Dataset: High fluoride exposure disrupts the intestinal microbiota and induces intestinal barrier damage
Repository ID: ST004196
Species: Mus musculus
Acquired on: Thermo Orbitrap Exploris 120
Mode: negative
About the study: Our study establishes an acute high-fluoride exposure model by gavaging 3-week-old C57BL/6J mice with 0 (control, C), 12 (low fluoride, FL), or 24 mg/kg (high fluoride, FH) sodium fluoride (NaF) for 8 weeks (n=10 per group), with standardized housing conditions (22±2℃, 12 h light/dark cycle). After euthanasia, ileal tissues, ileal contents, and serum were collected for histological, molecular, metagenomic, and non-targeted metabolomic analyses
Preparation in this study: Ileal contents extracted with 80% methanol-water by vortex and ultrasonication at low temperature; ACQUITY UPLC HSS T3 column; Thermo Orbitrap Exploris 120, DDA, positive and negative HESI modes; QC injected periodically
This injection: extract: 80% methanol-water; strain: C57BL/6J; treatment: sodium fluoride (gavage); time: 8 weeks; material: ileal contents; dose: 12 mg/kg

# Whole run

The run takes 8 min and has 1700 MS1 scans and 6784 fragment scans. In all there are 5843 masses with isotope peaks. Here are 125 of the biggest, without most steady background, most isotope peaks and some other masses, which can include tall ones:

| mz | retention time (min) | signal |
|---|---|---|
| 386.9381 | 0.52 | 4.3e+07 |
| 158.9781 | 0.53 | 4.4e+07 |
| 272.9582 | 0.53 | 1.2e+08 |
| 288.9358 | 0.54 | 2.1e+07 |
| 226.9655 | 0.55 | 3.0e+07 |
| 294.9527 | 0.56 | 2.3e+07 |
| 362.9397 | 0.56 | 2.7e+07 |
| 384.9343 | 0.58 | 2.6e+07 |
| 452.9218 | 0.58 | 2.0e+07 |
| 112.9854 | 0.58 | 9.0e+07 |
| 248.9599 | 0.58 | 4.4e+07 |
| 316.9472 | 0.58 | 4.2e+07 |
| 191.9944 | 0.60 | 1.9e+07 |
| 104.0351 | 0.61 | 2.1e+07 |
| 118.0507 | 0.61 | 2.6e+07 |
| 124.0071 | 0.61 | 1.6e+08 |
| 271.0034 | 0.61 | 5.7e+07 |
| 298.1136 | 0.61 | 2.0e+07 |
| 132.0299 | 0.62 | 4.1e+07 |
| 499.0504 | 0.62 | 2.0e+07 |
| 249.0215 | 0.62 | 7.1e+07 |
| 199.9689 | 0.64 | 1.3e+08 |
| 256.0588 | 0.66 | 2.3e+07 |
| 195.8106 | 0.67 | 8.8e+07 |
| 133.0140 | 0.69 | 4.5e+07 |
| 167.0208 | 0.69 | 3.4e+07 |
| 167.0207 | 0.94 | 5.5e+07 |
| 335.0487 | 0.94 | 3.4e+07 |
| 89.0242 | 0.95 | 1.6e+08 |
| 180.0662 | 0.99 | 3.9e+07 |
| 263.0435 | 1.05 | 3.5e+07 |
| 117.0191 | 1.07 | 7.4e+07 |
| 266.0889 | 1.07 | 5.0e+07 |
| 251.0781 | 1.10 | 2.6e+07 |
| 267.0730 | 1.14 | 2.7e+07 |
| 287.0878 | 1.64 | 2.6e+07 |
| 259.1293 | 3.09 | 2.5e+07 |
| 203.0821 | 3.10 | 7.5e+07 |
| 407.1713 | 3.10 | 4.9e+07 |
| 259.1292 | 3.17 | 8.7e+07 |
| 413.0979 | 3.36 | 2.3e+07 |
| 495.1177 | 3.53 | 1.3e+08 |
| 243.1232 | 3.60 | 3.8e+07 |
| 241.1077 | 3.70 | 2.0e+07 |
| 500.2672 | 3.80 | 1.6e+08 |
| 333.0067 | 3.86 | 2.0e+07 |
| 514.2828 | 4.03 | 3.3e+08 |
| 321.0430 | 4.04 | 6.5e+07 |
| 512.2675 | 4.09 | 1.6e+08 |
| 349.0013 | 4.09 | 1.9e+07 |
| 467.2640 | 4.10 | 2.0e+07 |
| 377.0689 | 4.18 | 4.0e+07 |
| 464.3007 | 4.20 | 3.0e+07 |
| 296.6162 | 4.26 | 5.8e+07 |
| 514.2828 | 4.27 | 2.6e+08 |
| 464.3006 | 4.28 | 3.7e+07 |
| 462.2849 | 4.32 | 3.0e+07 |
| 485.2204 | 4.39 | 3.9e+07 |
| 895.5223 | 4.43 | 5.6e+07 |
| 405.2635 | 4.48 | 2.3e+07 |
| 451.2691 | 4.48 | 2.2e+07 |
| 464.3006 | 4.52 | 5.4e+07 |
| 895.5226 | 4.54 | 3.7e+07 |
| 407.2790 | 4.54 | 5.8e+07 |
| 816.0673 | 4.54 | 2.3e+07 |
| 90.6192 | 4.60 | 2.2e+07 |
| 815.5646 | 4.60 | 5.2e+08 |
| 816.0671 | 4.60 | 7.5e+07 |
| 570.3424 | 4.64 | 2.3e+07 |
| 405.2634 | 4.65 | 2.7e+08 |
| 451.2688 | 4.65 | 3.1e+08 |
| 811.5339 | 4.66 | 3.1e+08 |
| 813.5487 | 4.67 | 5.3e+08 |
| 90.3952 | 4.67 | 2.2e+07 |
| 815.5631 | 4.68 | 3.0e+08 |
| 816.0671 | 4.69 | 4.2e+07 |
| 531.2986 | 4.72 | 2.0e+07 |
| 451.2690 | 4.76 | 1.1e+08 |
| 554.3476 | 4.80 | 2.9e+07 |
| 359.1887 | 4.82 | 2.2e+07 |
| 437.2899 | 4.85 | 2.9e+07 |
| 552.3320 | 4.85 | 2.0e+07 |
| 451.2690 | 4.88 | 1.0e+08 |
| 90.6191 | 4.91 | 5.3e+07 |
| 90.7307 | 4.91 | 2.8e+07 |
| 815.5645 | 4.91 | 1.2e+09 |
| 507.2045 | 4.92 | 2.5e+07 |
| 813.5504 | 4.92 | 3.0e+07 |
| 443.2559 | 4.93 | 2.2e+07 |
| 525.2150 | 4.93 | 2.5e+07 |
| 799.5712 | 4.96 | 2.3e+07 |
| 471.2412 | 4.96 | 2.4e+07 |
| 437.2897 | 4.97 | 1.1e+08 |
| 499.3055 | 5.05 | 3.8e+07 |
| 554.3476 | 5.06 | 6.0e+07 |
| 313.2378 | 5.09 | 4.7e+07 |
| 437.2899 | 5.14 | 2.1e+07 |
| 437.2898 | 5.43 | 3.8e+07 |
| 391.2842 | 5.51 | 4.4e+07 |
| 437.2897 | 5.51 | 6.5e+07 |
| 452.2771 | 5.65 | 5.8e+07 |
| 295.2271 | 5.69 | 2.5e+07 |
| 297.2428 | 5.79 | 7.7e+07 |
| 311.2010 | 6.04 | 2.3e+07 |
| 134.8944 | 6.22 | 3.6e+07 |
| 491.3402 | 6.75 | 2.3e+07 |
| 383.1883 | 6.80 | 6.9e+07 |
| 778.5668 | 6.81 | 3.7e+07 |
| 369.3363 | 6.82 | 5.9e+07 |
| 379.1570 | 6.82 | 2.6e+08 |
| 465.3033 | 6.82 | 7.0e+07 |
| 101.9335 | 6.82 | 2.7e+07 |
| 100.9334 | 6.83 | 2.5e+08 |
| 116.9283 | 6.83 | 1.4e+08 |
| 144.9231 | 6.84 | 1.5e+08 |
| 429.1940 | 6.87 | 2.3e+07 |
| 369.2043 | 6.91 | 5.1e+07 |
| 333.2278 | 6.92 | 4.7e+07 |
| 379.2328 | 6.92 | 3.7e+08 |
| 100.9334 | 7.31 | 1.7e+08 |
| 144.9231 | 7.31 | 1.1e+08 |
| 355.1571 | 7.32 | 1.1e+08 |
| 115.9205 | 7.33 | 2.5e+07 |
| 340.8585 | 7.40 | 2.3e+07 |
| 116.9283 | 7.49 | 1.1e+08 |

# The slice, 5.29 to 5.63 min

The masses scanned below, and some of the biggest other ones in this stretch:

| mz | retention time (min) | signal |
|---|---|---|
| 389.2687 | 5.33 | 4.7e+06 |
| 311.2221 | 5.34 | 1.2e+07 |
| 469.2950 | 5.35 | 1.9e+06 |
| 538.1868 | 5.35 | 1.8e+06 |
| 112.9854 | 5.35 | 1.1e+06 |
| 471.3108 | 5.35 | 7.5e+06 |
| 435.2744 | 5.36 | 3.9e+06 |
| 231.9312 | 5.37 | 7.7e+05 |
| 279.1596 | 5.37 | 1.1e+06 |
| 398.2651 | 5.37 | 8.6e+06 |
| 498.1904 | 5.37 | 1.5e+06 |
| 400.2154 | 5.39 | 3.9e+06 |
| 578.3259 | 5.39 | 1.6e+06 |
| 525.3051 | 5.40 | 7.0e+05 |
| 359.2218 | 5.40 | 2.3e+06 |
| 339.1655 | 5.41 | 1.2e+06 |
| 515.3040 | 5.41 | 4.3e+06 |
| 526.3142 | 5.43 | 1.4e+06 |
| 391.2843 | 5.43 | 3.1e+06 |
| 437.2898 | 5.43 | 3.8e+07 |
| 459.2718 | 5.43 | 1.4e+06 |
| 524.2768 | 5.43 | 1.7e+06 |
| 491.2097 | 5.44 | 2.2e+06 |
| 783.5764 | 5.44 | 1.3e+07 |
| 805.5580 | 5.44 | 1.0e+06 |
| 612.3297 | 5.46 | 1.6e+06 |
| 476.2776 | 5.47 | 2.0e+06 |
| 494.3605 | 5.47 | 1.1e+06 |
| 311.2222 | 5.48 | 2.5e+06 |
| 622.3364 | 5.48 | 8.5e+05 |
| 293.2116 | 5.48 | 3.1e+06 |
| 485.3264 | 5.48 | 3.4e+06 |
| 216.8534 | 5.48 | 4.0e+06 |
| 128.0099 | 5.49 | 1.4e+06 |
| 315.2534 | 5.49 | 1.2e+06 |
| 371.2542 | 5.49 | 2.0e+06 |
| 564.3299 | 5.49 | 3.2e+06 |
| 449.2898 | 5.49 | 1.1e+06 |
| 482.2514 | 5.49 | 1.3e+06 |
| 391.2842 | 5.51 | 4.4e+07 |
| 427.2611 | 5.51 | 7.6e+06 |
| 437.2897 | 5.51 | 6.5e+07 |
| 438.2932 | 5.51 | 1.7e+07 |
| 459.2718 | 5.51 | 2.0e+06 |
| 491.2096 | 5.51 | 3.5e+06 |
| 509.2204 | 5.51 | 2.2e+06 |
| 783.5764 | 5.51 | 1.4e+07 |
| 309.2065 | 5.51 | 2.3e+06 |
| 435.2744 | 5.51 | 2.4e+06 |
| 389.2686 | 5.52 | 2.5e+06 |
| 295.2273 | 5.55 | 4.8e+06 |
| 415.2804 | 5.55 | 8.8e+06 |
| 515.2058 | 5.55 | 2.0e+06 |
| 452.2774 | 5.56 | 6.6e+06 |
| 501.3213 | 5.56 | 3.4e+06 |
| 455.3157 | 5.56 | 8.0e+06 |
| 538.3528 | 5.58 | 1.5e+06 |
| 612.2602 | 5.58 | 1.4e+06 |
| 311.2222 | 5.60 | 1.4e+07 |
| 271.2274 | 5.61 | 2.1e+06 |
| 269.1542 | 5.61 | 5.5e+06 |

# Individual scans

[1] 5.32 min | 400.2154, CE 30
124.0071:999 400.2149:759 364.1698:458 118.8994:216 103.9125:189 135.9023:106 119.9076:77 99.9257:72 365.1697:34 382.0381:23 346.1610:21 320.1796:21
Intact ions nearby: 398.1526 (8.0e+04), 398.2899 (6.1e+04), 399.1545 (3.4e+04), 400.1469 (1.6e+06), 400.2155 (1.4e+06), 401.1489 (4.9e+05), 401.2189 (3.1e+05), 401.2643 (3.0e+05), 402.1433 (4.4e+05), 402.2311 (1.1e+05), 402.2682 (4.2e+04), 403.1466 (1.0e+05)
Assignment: Tentative formulas, best first: C20H34NO5S-, score 0.25; C22H31N3O2P-, score 0.10. The spectrum may be mixed.

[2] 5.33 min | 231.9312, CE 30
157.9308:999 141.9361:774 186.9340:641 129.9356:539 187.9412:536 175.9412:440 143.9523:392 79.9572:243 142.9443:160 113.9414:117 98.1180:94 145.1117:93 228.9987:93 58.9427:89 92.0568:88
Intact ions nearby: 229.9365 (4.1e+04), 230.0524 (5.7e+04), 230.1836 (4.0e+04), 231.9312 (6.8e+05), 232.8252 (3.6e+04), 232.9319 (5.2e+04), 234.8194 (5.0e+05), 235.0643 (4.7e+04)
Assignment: Reads as inorganic or metal-containing ion. Estimated probability 0.80.

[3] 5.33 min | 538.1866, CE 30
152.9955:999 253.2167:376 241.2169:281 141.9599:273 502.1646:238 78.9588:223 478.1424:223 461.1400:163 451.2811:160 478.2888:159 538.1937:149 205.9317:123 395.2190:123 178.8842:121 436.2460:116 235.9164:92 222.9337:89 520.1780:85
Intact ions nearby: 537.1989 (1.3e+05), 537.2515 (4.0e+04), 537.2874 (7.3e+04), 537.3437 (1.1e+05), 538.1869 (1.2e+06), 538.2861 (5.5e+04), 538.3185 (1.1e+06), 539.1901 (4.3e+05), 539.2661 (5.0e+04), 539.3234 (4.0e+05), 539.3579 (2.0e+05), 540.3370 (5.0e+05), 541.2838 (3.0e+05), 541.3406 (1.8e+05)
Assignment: Precursor loses 2 H2O to 502.1646. Tentative formulas, best first: C22H37NO10PS-, score 0.09.

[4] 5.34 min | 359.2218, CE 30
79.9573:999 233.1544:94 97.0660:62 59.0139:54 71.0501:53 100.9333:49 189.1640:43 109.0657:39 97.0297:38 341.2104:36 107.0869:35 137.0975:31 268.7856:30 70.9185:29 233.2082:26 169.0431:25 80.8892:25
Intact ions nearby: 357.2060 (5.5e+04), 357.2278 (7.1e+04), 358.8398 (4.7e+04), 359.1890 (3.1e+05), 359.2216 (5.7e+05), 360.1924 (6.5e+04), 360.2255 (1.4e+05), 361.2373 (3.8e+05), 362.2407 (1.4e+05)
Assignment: Ion formula probably C22H31O4-. Much of the strong signal is not assigned to this ion.

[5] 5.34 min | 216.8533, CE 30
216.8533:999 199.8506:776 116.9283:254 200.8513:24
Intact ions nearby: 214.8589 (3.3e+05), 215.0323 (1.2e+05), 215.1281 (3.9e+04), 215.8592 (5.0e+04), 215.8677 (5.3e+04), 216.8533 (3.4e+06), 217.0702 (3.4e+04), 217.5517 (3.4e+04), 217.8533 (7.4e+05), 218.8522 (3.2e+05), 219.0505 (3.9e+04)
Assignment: Reads as inorganic or metal-containing ion. Estimated probability 0.80.

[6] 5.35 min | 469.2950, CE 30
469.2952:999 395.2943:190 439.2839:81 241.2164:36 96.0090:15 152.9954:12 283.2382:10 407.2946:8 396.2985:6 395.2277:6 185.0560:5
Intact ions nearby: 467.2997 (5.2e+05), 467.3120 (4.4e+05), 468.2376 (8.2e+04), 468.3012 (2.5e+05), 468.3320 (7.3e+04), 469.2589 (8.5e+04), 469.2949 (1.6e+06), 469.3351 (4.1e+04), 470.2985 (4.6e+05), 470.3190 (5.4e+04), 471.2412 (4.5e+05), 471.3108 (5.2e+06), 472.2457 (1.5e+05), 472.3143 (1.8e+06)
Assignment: C29H41O5-; most likely C29H42O5 as [M-H]-. No structure assigned. Estimated probability 0.98. Likely class: Prenol lipids.
Candidates for C29H42O5 [M-H]-, with the chance of each: CC(=CCCC(C)C1CCC2(C)C3CCC45OCC3(C(=O)CC12C)C4CCC(=O)C5C)C(=O)O: 40%; other: 60%

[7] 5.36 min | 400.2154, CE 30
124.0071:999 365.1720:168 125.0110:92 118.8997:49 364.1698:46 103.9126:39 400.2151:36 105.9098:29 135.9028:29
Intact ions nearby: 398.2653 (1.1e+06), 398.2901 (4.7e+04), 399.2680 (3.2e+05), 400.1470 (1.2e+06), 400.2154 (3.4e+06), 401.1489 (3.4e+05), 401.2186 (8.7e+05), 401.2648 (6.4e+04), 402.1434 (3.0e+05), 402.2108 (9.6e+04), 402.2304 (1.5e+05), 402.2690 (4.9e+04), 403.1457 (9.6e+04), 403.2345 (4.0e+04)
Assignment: Tentative formulas, best first: C20H34NO5S-, score 0.37.

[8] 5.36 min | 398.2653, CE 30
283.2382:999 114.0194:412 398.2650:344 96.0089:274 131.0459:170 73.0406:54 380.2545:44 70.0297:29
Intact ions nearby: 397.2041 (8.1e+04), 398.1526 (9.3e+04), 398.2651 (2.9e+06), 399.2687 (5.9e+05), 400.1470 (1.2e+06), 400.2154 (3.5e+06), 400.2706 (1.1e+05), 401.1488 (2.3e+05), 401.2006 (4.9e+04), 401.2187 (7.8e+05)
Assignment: Composition C20H36N3O5-; not identified further. Estimated probability 1.00. Likely class: Carboxylic acids and derivatives.

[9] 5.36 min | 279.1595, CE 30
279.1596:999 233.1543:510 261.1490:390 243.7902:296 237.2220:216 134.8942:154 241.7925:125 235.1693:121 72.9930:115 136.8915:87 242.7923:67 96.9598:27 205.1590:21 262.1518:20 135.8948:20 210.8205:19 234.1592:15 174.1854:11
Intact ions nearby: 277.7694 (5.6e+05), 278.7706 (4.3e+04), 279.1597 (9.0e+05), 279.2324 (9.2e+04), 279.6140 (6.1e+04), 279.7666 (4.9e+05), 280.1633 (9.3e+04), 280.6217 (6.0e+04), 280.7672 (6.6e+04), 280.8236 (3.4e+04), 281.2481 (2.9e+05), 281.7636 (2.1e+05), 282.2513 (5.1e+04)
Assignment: Composition C16H23O4-; not identified further. Estimated probability 1.00.

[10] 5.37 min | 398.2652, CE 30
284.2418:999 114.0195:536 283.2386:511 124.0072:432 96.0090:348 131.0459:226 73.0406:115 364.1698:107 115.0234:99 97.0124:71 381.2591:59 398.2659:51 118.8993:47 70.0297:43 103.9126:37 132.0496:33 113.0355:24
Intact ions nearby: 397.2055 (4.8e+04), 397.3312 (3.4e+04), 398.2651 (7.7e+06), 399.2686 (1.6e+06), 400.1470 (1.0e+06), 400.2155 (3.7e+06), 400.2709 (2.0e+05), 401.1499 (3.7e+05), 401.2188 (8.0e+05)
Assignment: Composition C20H36N3O5-; not identified further. Estimated probability 0.99. Likely class: Carboxylic acids and derivatives.

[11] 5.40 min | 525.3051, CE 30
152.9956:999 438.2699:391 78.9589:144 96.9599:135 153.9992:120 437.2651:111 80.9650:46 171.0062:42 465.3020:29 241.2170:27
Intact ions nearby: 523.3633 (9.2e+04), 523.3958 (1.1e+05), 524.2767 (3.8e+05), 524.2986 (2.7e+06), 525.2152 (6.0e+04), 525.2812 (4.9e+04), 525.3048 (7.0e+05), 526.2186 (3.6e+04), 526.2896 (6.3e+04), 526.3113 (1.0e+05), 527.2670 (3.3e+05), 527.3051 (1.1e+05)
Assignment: Ion formula probably C28H45O9-. This ion alone may not settle the call. Much of the strong signal is not assigned to this ion.

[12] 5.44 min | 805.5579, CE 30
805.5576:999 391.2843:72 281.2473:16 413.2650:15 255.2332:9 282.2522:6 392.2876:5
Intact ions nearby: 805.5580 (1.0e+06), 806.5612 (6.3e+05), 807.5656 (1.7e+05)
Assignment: Composition C48H78NaO8-; not identified further. This ion alone may not settle the call. Estimated probability 0.93.

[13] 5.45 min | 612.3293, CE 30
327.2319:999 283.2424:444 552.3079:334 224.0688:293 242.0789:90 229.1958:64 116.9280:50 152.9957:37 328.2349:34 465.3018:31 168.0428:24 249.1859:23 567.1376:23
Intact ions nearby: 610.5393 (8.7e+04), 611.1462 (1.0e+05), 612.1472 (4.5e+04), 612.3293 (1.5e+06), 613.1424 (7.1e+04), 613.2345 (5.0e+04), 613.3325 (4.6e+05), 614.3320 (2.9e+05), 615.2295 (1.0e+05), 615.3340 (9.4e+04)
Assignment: Fragments are those of a lysophosphatidylcholine. Mass fits LPC 22:6, C30H50NO7P, as [M+HCOO]-. The chain is known only by its carbons and double bonds.

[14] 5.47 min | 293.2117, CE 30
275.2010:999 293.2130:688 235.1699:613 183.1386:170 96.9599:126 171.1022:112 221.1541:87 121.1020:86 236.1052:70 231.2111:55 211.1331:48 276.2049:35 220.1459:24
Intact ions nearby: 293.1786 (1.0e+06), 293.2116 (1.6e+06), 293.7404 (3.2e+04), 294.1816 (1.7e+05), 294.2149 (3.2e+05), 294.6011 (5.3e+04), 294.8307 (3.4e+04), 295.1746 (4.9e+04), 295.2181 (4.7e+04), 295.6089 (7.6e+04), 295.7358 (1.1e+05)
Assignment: Composition C18H29O3-; not identified further. Estimated probability 1.00. Likely class: Fatty Acyls.

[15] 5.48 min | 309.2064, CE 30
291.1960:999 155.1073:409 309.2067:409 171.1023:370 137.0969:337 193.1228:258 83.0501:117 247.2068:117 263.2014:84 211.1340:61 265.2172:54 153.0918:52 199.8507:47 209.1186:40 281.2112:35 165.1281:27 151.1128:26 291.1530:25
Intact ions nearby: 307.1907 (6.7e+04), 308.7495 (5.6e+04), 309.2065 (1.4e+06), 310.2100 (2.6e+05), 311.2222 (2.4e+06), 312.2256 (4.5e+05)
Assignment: Composition C18H29O4-; not identified further. Estimated probability 1.00. Likely class: Fatty Acyls.

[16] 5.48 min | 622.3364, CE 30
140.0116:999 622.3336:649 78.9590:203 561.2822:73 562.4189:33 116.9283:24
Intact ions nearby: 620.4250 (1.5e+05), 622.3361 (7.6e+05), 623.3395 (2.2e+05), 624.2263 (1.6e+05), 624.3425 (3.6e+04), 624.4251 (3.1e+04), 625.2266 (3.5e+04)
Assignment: Not annotated.

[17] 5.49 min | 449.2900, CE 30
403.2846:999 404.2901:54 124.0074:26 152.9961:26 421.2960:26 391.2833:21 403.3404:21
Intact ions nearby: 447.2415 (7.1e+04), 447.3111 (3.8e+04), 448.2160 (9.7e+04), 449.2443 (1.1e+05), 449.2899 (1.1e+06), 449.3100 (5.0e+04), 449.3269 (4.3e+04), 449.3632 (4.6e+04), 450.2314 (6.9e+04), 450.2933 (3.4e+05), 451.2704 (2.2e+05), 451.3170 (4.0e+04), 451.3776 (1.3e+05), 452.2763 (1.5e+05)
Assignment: Composition C26H41O6-; not identified further. Estimated probability 0.98. Likely class: Steroids and steroid derivatives.

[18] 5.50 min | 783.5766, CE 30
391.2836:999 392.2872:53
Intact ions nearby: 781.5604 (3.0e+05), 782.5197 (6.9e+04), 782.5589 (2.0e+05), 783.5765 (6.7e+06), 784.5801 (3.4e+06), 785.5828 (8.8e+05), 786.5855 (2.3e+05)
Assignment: Composition C48H79O8-; not identified further. Estimated probability 0.98. Likely class: Steroids and steroid derivatives.

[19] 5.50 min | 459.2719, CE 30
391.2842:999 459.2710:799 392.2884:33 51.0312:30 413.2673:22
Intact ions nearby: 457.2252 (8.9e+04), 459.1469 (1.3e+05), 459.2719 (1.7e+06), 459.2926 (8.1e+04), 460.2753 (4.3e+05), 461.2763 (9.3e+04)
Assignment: Composition C25H40NaO6-; not identified further. This ion alone may not settle the call. Estimated probability 0.98.

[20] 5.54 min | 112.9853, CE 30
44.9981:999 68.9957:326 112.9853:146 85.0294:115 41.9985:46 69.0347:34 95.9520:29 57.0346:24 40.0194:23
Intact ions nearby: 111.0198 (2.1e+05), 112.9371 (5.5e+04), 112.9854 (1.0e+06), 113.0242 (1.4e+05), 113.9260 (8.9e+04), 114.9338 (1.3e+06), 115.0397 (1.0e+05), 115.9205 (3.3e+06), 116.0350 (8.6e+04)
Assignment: Precursor loses CO2 to 68.9957. Composition C2F3O2-; not identified further. Much of the strong signal is not assigned to this ion.

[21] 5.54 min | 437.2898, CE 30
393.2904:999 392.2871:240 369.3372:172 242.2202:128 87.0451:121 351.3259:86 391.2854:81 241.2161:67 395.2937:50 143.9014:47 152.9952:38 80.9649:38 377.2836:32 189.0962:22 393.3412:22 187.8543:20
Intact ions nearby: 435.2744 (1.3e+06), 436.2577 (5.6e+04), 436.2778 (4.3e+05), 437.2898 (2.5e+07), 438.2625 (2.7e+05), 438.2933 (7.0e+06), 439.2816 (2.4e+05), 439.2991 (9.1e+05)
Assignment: Composition C25H41O6-; not identified further. A better scan would help confirm this. Much of the strong signal is not assigned to this ion.

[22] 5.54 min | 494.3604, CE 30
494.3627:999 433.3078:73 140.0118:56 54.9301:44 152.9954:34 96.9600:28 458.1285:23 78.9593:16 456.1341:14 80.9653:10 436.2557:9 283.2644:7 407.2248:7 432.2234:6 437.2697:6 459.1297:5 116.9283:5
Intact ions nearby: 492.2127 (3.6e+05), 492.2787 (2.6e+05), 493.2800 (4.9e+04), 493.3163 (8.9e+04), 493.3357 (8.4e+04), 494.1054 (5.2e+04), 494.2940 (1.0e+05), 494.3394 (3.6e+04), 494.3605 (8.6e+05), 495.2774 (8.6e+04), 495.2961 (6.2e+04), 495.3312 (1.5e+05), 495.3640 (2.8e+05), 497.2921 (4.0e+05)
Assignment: Likely the lipid LPE O-20:0 (C25H54NO6P, [M-H]-). Estimated probability 0.76.

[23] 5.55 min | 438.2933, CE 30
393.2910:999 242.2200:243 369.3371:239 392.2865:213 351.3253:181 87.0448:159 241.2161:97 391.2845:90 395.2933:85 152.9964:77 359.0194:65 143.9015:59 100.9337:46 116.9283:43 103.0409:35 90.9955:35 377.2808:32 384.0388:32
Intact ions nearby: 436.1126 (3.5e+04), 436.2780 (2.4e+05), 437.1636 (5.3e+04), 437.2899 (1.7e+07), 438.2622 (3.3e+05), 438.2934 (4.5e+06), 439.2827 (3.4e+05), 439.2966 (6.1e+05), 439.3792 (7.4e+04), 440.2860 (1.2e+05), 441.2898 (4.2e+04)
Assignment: Composition C25H41O6-; not identified further. What was isolated is the M+1 isotope of that ion.

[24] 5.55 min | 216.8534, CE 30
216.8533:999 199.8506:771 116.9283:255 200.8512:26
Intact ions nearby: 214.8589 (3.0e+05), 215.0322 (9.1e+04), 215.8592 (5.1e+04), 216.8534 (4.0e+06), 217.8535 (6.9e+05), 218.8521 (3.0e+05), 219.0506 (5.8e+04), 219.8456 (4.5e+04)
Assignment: Reads as inorganic or metal-containing ion. Estimated probability 0.80.

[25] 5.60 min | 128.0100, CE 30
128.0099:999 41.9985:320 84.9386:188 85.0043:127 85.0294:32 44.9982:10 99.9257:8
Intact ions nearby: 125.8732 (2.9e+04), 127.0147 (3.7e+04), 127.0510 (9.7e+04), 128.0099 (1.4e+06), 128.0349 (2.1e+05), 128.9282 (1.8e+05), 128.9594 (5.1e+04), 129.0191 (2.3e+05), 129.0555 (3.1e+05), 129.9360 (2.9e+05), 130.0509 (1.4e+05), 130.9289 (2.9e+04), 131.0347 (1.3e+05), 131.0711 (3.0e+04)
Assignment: Composition C3H2N3O3-; not identified further. Estimated probability 1.00.

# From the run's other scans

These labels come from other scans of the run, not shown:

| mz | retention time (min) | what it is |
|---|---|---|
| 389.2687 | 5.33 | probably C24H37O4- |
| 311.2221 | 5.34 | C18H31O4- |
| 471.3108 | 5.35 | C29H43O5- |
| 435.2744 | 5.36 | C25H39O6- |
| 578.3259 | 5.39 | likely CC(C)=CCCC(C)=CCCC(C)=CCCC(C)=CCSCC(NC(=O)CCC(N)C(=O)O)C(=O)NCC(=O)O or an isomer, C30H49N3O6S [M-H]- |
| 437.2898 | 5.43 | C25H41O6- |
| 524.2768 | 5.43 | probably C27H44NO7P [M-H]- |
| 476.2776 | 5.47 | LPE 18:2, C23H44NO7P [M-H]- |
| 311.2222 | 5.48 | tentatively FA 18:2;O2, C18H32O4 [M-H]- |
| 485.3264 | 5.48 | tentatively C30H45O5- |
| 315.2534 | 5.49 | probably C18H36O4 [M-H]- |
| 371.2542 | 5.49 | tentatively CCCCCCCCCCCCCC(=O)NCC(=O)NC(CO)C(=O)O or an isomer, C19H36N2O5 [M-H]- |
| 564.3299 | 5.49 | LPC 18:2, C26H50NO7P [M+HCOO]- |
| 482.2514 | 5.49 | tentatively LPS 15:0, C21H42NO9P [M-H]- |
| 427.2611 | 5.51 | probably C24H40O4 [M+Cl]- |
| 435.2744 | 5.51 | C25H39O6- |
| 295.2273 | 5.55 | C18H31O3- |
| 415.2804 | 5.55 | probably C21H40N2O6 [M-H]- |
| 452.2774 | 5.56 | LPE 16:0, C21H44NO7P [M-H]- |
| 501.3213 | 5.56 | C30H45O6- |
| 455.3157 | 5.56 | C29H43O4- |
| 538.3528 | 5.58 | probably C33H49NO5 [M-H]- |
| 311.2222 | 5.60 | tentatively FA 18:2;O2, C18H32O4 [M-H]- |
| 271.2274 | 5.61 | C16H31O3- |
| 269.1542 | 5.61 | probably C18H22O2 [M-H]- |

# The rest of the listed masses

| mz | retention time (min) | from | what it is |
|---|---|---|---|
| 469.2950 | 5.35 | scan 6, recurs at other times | probably C29H42O5 [M-H]- (perhaps background, or a peak's tail) |
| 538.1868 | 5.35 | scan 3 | unknown |
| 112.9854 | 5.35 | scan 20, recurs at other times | probably C2F3O2- (the spectrum may be mixed) (perhaps background, or a peak's tail) |
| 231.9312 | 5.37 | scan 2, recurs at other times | probably an inorganic or metal-containing ion (perhaps background, or a peak's tail) |
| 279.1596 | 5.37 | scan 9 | C16H23O4- |
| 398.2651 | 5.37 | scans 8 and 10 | C20H36N3O5- |
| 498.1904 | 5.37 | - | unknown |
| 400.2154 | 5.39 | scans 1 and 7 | unknown |
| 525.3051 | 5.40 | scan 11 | tentatively C28H45O9- (the spectrum may be mixed) |
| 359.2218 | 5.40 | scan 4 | tentatively C22H31O4- (the spectrum may be mixed) |
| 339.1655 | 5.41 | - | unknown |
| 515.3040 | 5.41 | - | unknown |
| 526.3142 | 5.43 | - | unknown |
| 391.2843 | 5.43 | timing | probably [M-H]- of the molecule that gives 437.2898 (C24H40O4) |
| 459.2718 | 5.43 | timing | probably [M-H+HCOONa]- of the molecule that gives 437.2898 (C24H40O4) |
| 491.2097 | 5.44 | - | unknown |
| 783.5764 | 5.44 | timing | probably [2M-H]- of the molecule that gives 437.2898 (C24H40O4) |
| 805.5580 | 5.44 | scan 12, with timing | probably [2M+Na-2H]- of the molecule that gives 437.2898 (C24H40O4) |
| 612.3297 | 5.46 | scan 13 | LPC 22:6, C30H50NO7P [M+HCOO]- |
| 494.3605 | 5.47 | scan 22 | likely LPE O-20:0, C25H54NO6P [M-H]- |
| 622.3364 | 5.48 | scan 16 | unknown |
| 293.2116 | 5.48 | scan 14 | C18H29O3- |
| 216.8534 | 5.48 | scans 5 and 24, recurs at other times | probably an inorganic or metal-containing ion (perhaps background, or a peak's tail) |
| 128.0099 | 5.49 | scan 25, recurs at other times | C3H2N3O3- (perhaps background, or a peak's tail) |
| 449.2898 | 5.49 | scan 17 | C26H41O6- |
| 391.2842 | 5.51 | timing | probably [M-H]- of the molecule that gives 427.2611 (C24H40O4) |
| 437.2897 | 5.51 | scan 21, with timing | probably [M+HCOO]- of the molecule that gives 427.2611 (C24H40O4) |
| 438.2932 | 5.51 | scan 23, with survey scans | probably an isotope peak of 437.2897 |
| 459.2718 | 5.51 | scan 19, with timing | probably [M-H+HCOONa]- of the molecule that gives 427.2611 (C24H40O4) |
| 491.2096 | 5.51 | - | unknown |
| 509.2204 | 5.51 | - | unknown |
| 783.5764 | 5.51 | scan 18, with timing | probably [2M-H]- of the molecule that gives 427.2611 (C24H40O4) |
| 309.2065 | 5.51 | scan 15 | C18H29O4- |
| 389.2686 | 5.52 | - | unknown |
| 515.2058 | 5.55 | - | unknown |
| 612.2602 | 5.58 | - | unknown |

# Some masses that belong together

- At 5.43 min, 5 masses probably come from one molecule, C24H40O4: 437.2898 [M+HCOO]-, 391.2843 [M-H]-, 459.2718 [M-H+HCOONa]-, 783.5764 [2M-H]- and 805.5580 [2M+Na-2H]-.
- At 5.51 min, 5 masses probably come from one molecule, C24H40O4: 427.2611 [M+Cl]-, 391.2842 [M-H]-, 437.2897 [M+HCOO]-, 459.2718 [M-H+HCOONa]- and 783.5764 [2M-H]-.